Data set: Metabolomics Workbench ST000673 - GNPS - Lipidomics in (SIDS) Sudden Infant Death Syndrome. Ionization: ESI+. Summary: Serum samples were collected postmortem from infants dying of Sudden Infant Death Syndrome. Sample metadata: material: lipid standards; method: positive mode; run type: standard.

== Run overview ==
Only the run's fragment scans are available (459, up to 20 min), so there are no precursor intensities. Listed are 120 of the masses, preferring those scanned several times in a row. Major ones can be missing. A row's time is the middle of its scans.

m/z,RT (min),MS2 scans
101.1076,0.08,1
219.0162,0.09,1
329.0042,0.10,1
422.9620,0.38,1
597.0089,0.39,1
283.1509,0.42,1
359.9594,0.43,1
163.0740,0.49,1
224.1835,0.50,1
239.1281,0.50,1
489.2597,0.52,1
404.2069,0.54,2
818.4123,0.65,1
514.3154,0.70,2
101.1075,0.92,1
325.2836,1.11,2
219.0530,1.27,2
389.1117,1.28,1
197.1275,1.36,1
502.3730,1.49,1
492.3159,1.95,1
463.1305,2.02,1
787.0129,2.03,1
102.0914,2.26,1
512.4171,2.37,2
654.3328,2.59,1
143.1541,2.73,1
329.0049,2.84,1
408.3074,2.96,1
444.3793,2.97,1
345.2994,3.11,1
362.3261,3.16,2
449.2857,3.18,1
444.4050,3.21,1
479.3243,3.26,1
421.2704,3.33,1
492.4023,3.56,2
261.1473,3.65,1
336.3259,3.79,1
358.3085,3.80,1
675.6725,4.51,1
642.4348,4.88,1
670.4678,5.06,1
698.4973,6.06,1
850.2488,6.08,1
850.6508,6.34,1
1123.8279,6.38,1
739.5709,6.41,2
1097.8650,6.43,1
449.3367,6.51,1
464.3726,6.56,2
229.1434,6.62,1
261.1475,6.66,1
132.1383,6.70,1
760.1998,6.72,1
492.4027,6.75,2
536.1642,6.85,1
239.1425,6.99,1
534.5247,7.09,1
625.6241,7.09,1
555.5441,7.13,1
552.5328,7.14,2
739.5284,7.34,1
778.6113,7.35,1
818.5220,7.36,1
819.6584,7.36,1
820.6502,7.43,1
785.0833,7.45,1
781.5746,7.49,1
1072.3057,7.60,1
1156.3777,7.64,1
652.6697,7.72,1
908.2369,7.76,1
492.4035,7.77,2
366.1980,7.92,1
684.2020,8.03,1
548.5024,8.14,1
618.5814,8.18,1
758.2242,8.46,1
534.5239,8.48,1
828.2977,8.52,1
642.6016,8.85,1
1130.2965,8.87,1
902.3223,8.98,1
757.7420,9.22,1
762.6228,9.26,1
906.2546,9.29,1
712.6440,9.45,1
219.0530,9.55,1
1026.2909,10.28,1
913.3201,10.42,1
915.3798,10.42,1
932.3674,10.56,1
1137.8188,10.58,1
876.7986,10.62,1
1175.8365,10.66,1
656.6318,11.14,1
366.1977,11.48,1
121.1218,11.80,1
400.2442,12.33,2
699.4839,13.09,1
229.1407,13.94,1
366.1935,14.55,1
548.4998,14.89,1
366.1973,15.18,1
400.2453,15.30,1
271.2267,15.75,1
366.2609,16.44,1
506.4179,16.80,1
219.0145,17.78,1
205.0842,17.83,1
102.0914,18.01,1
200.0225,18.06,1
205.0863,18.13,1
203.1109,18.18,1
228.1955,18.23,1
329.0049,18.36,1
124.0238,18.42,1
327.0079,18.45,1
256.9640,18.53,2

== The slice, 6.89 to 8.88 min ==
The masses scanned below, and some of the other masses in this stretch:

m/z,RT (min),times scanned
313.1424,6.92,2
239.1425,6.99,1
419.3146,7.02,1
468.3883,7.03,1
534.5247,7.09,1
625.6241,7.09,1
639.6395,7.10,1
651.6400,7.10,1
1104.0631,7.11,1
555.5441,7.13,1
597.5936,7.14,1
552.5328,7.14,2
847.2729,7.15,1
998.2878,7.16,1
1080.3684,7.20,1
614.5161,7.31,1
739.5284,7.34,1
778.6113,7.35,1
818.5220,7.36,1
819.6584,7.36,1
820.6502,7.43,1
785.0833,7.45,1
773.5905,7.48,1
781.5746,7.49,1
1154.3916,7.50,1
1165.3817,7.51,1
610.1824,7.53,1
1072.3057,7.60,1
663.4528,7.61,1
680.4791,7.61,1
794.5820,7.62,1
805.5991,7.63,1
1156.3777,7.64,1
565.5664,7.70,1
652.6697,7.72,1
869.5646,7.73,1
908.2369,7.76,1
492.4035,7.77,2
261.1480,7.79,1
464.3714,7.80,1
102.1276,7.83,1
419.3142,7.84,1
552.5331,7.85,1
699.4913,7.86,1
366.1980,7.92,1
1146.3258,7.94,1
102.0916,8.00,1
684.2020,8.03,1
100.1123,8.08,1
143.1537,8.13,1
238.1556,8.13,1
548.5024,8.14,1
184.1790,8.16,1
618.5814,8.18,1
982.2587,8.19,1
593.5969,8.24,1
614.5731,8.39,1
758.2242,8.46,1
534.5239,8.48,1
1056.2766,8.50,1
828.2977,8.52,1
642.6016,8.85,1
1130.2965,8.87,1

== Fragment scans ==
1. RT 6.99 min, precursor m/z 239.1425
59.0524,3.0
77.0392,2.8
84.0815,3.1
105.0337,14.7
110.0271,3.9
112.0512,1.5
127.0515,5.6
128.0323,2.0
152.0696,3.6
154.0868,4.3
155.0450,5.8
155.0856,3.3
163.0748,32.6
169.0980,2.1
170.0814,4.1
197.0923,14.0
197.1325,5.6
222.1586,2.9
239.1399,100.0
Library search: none. No formula scored well. Precursor loses C2H2O to 197.1325. Fragments with one fitting formula: 155.0856 C12H11+, 77.0392 C6H5+.

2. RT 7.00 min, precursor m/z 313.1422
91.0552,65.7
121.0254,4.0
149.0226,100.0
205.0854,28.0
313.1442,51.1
[M+H]+ of C19H20O4; probably Benzyl butyl phthalate, CCCCOC(=O)c1ccccc1C(=O)OCc1ccccc1 or a near isomer. Likely class: Benzene and substituted derivatives.
Possible structures for C19H20O4 [M+H]+ (probability):
- Benzyl butyl phthalate, CCCCOC(=O)c1ccccc1C(=O)OCc1ccccc1 0.45
- not listed 0.55
Peak formulas, by exact mass:
- 313.1442: C19H21O4+ precursor
- 205.0854: C12H13O3+
- 149.0226: C8H5O3+
- 91.0552: C7H7+

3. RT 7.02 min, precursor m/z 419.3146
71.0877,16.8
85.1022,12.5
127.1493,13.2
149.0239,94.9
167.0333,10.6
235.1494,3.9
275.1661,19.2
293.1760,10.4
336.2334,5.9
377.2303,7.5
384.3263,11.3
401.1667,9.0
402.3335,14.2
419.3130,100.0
Ion formula probably C26H43O4+. This spectrum alone may not be enough to confirm it.
Possible structures for C26H42O4 [M+H]+ (probability):
- Diisononyl phthalate, CC(C)CCCCCCOC(=O)c1ccccc1C(=O)OCCCCCCC(C)C 0.25
- Bis(3,5,5-trimethylhexyl) phthalate, CC(CCOC(=O)c1ccccc1C(=O)OCCC(C)CC(C)(C)C)CC(C)(C)C 0.05
- not listed 0.70
Peak formulas, by exact mass:
- 419.3130: C26H43O4+ precursor
- 293.1760: C17H25O4+
- 167.0333: C8H7O4+
- 149.0239: C8H5O3+
- 85.1022: C6H13+

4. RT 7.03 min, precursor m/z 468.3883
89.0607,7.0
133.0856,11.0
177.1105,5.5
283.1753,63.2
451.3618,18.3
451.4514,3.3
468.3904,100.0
Tentatively Hexaethylene glycol monododecyl ether, CCCCCCCCCCCCOCCOCCOCCOCCOCCOCCO or a related isomer (C24H50O7, [M+NH4]+). Likely class: Organooxygen compounds.
Possible structures for C24H50O7 [M+NH4]+ (probability):
- Hexaethylene glycol monododecyl ether, CCCCCCCCCCCCOCCOCCOCCOCCOCCOCCO 0.29
- CCCCCCCCCCC(C)OCCOCCOCCOCCOCCOCCO (in silico) 0.04
- CCCCCCCC(CCCC)OCCOCCOCCOCCOCCOCCO 0.03
- not listed 0.64
Peak formulas, by exact mass:
- 468.3904: C24H54NO7+ precursor
- 451.3618: C24H51O7+
- 283.1753: C12H27O7+

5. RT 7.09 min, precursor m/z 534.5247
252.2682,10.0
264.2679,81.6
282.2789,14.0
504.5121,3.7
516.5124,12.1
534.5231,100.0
Composition C35H68NO2+; not identified further. Likely class: Sphingolipids.
Peak formulas, by exact mass:
- 534.5231: C35H68NO2+ precursor
- 516.5124: C35H66NO+
- 504.5121: C34H66NO+
- 282.2789: C18H36NO+
- 264.2679: C18H34N+
- 252.2682: C17H34N+

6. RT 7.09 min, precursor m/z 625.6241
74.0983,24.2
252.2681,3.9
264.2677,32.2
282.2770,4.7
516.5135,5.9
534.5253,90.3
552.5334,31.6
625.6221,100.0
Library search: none. Formula candidates: C39H81N2O3+, score 0.14.

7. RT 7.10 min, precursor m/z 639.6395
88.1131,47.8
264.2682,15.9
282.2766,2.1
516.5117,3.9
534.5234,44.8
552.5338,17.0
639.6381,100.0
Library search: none. Formula candidates: C40H83N2O3+, score 0.34. Fragments with one fitting formula: 88.1131 C5H14N+.

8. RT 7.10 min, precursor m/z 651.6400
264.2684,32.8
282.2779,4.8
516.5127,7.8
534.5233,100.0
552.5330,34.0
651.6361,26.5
[M+NH4]+ of Cer 41:2;O2, C41H79NO3.
Peak formulas, by exact mass:
- 651.6361: C41H83N2O3+ precursor
- 552.5330: C35H70NO3+
- 534.5233: C35H68NO2+
- 282.2779: C18H36NO+
- 264.2684: C18H34N+

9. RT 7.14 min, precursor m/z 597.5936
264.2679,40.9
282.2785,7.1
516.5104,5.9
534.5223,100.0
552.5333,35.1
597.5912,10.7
Reads as inorganic or metal-containing ion.

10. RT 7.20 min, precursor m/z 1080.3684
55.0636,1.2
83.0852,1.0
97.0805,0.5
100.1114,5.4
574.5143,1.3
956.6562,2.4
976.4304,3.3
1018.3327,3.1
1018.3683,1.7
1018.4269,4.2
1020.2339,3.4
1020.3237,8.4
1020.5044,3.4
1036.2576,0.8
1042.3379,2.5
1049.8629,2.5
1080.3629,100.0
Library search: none. No formula scored well. Fragments with one fitting formula: 100.1114 C6H14N+, 83.0852 C6H11+.

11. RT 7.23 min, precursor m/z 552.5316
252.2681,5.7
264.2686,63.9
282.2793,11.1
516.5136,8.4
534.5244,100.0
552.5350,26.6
Fragments are those of a ceramide. Mass fits Cer 18:1;O2/17:0, C35H69NO3, as [M+H]+. Double-bond positions are not determined.
Peak formulas, by exact mass:
- 552.5350: C35H70NO3+ precursor
- 534.5244: C35H68NO2+
- 516.5136: C35H66NO+
- 282.2793: C18H36NO+
- 264.2686: C18H34N+
- 252.2681: C17H34N+

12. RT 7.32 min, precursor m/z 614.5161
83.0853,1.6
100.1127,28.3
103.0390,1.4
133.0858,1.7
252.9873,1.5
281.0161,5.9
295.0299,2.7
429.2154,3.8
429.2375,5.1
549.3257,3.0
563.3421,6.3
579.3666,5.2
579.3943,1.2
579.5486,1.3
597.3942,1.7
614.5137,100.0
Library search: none. No formula scored well. Fragments with one fitting formula: 100.1127 C6H14N+, 83.0853 C6H11+.

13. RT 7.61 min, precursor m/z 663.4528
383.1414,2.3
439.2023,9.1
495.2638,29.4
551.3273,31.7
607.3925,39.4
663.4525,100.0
Tris(2,4-di-tert-butylphenyl)phosphate, C42H63O4P, [M+H]+, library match (level 2). SMILES c1cc(C(C)(C)C)cc(C(C)(C)C)c1OP(=O)(Oc1ccc(C(C)(C)C)cc1C(C)(C)C)Oc1ccc(C(C)(C)C)cc1C(C)(C)C No standard was run, so an isomer is possible. (Organic phosphoric acids and derivatives).
Peak formulas, by exact mass:
- 663.4525: C42H64O4P+ precursor
- 607.3925: C38H56O4P+
- 551.3273: C34H48O4P+
- 495.2638: C30H40O4P+
- 439.2023: C26H32O4P+
- 383.1414: C22H24O4P+

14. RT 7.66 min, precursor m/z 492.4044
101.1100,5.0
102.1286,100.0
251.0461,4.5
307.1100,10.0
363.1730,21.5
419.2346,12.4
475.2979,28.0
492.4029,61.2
Ion formula probably C30H54NO4+. This spectrum alone may not be enough to confirm it.

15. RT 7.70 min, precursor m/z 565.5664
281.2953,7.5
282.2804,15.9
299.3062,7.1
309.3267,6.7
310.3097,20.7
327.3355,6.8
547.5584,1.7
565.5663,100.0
[M+H]+ of C36H72N2O2; probably N-[2-(hexadecanoylamino)ethyl]octadecanamide, CCCCCCCCCCCCCCCCCC(=O)NCCNC(=O)CCCCCCCCCCCCCCC or a near isomer. Likely class: Fatty Acyls.
Peak formulas, by exact mass:
- 565.5663: C36H73N2O2+ precursor
- 547.5584: C36H71N2O+
- 327.3355: C20H43N2O+
- 310.3097: C20H40NO+
- 309.3267: C20H41N2+
- 299.3062: C18H39N2O+
- 282.2804: C18H36NO+
- 281.2953: C18H37N2+

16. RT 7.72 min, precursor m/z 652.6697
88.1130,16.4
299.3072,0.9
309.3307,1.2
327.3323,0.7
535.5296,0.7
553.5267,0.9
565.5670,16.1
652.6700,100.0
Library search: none. Formula candidates: C46H86N+, score 0.15. Fragments with one fitting formula: 88.1130 C5H14N+.

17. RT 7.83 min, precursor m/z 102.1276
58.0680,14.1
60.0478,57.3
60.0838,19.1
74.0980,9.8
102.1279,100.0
Ion formula probably C6H16N+.

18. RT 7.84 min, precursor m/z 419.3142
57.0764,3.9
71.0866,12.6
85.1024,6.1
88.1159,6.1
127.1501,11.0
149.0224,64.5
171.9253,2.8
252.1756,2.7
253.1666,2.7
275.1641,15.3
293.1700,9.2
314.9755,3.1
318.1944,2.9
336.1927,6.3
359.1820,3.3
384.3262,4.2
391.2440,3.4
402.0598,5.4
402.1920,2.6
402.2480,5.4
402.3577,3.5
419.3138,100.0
Ion formula probably C26H43O4+. This spectrum alone may not be enough to confirm it.
Possible structures for C26H42O4 [M+H]+ (probability):
- Diisononyl phthalate, CC(C)CCCCCCOC(=O)c1ccccc1C(=O)OCCCCCCC(C)C 0.21
- Bis(3,5,5-trimethylhexyl) phthalate, CC(CCOC(=O)c1ccccc1C(=O)OCCC(C)CC(C)(C)C)CC(C)(C)C 0.05
- not listed 0.74
Peak formulas, by exact mass:
- 419.3138: C26H43O4+ precursor
- 275.1641: C17H23O3+
- 149.0224: C8H5O3+
- 71.0866: C5H11+

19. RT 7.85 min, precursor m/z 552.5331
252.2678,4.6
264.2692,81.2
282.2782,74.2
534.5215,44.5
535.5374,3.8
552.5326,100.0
Fragments are those of a ceramide. Mass fits Cer 18:1;O2/17:0, C35H69NO3, as [M+H]+. Double-bond positions are not determined.
Peak formulas, by exact mass:
- 552.5326: C35H70NO3+ precursor
- 534.5215: C35H68NO2+
- 282.2782: C18H36NO+
- 264.2692: C18H34N+
- 252.2678: C17H34N+

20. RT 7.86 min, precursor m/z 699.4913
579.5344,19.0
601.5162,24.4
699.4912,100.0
Ion C37H73NaO8P+, likely [M+Na]+ of C37H73O8P; structure open. Likely class: Glycerophospholipids.
Peak formulas, by exact mass:
- 699.4912: C37H73NaO8P+ precursor
- 601.5162: C37H70NaO4+
- 579.5344: C35H72NaO4+

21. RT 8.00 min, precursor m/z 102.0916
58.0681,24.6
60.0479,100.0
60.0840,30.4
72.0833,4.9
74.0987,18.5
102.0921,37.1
Ion formula probably C5H12NO+.

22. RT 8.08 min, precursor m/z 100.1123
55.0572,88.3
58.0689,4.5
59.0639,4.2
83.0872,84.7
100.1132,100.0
Composition C6H14N+; not identified further.

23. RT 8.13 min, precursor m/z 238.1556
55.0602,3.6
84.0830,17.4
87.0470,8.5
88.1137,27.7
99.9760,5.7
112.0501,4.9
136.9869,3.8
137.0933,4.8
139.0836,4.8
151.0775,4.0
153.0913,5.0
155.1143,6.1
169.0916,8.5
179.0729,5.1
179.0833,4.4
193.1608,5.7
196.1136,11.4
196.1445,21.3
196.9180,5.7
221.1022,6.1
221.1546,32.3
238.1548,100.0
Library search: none. No formula scored well. Precursor loses C2H2O to 196.1445, C3H9N to 179.0833. Fragments with one fitting formula: 112.0501 C4H6N3O+.

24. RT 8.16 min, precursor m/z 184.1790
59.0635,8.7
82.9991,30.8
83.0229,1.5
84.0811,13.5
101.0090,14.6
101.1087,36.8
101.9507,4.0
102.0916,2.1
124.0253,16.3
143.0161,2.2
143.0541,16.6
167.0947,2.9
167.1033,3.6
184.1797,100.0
Ion formula probably C10H22N3+. Another ion of the same compound would help confirm this.

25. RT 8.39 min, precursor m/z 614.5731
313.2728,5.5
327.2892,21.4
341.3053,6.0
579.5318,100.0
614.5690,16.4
diacylglycerol; DG 17:0_17:0; C37H72O5; [M+NH4]+.
Peak formulas, by exact mass:
- 614.5690: C37H76NO5+ precursor
- 579.5318: C37H71O4+
- 341.3053: C21H41O3+
- 327.2892: C20H39O3+
- 313.2728: C19H37O3+

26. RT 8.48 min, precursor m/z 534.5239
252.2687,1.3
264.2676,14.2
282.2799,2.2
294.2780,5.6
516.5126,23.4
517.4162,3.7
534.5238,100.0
ceramide; Cer 18:1;O2/17:0; C35H69NO3; [M+H-H2O]+. Double-bond positions are not determined.
Peak formulas, by exact mass:
- 534.5238: C35H68NO2+ precursor
- 516.5126: C35H66NO+
- 294.2780: C19H36NO+
- 282.2799: C18H36NO+
- 264.2676: C18H34N+
- 252.2687: C17H34N+

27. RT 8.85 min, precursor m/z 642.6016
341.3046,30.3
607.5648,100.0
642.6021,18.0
Ion formula probably C39H80NO5+.
Peak formulas, by exact mass:
- 642.6021: C39H80NO5+ precursor
- 607.5648: C39H75O4+
- 341.3046: C21H41O3+

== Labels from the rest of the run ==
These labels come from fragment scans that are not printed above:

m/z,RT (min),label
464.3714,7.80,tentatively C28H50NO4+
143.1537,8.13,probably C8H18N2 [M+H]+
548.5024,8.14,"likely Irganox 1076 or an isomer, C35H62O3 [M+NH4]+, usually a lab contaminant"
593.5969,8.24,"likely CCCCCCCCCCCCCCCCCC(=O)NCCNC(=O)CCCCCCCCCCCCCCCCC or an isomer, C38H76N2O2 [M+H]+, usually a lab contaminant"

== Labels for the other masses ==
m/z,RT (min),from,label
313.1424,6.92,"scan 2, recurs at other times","likely Benzyl butyl phthalate or an isomer, C19H20O4 [M+H]+, usually a lab contaminant (perhaps background, or a peak's tail)"
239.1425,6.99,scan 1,unknown
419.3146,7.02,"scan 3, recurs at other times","tentatively C26H43O4+ (perhaps background, or a peak's tail)"
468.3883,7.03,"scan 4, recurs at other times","tentatively Hexaethylene glycol monododecyl ether or an isomer, C24H50O7 [M+NH4]+, usually a lab contaminant (perhaps background, or a peak's tail)"
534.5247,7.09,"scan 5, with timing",probably [M+H-H2O]+ of the molecule that gives 552.5328 (Cer 18:1;O2/17:0)
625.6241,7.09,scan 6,unknown
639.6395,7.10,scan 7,unknown
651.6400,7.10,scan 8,"Cer 41:2;O2, C41H79NO3 [M+NH4]+"
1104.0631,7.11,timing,probably [2M+H]+ of the molecule that gives 552.5328 (Cer 18:1;O2/17:0)
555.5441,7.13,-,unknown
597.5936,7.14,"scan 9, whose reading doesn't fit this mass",unknown
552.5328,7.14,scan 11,"Cer 18:1;O2/17:0, C35H69NO3 [M+H]+"
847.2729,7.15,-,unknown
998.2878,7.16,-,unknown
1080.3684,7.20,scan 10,unknown
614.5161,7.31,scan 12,unknown
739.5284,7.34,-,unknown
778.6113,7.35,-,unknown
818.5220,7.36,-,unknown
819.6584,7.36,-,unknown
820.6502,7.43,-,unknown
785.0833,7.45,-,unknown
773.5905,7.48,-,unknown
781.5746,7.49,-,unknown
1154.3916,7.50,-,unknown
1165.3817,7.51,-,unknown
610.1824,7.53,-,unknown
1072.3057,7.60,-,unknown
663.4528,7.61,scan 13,"putatively Tris(2,4-di-tert-butylphenyl)phosphate, C42H63O4P [M+H]+, usually a lab contaminant"
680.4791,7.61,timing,"probably [M+NH4]+ of the molecule that gives 663.4528 (putatively Tris(2,4-di-tert-butylphenyl)phosphate), usually a lab contaminant"
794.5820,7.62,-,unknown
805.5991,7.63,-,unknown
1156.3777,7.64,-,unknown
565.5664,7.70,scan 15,"likely N-[2-(hexadecanoylamino)ethyl]octadecanamide or an isomer, C36H72N2O2 [M+H]+, usually a lab contaminant"
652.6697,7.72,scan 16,unknown
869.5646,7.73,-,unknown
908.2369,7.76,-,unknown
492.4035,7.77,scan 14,tentatively C30H54NO4+
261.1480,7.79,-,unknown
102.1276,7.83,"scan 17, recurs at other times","tentatively C6H16N+ (perhaps background, or a peak's tail)"
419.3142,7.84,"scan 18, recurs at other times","tentatively C26H43O4+ (perhaps background, or a peak's tail)"
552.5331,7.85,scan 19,"Cer 18:1;O2/17:0, C35H69NO3 [M+H]+"
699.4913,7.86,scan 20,probably C37H73O8P [M+Na]+
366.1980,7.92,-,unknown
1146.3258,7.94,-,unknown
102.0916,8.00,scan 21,tentatively C5H12NO+
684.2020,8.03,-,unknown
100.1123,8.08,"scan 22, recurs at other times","probably C6H14N+ (perhaps background, or a peak's tail)"
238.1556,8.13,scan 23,unknown
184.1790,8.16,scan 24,tentatively C10H22N3+
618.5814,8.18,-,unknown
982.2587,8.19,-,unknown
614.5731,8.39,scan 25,"DG 17:0_17:0, C37H72O5 [M+NH4]+"
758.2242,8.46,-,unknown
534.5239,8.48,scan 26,"Cer 18:1;O2/17:0, C35H69NO3 [M+H-H2O]+"
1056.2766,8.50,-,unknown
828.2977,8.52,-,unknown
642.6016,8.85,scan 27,tentatively C39H80NO5+
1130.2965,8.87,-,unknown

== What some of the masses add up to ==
- At 7.14 min, 3 masses probably come from one molecule, Cer 18:1;O2/17:0 (C35H69NO3): 552.5328 [M+H]+, 534.5247 [M+H-H2O]+ and 1104.0631 [2M+H]+.
- At 7.61 min, 2 masses probably come from one molecule, putatively Tris(2,4-di-tert-butylphenyl)phosphate (C42H63O4P), usually a lab contaminant: 663.4528 [M+H]+ and 680.4791 [M+NH4]+.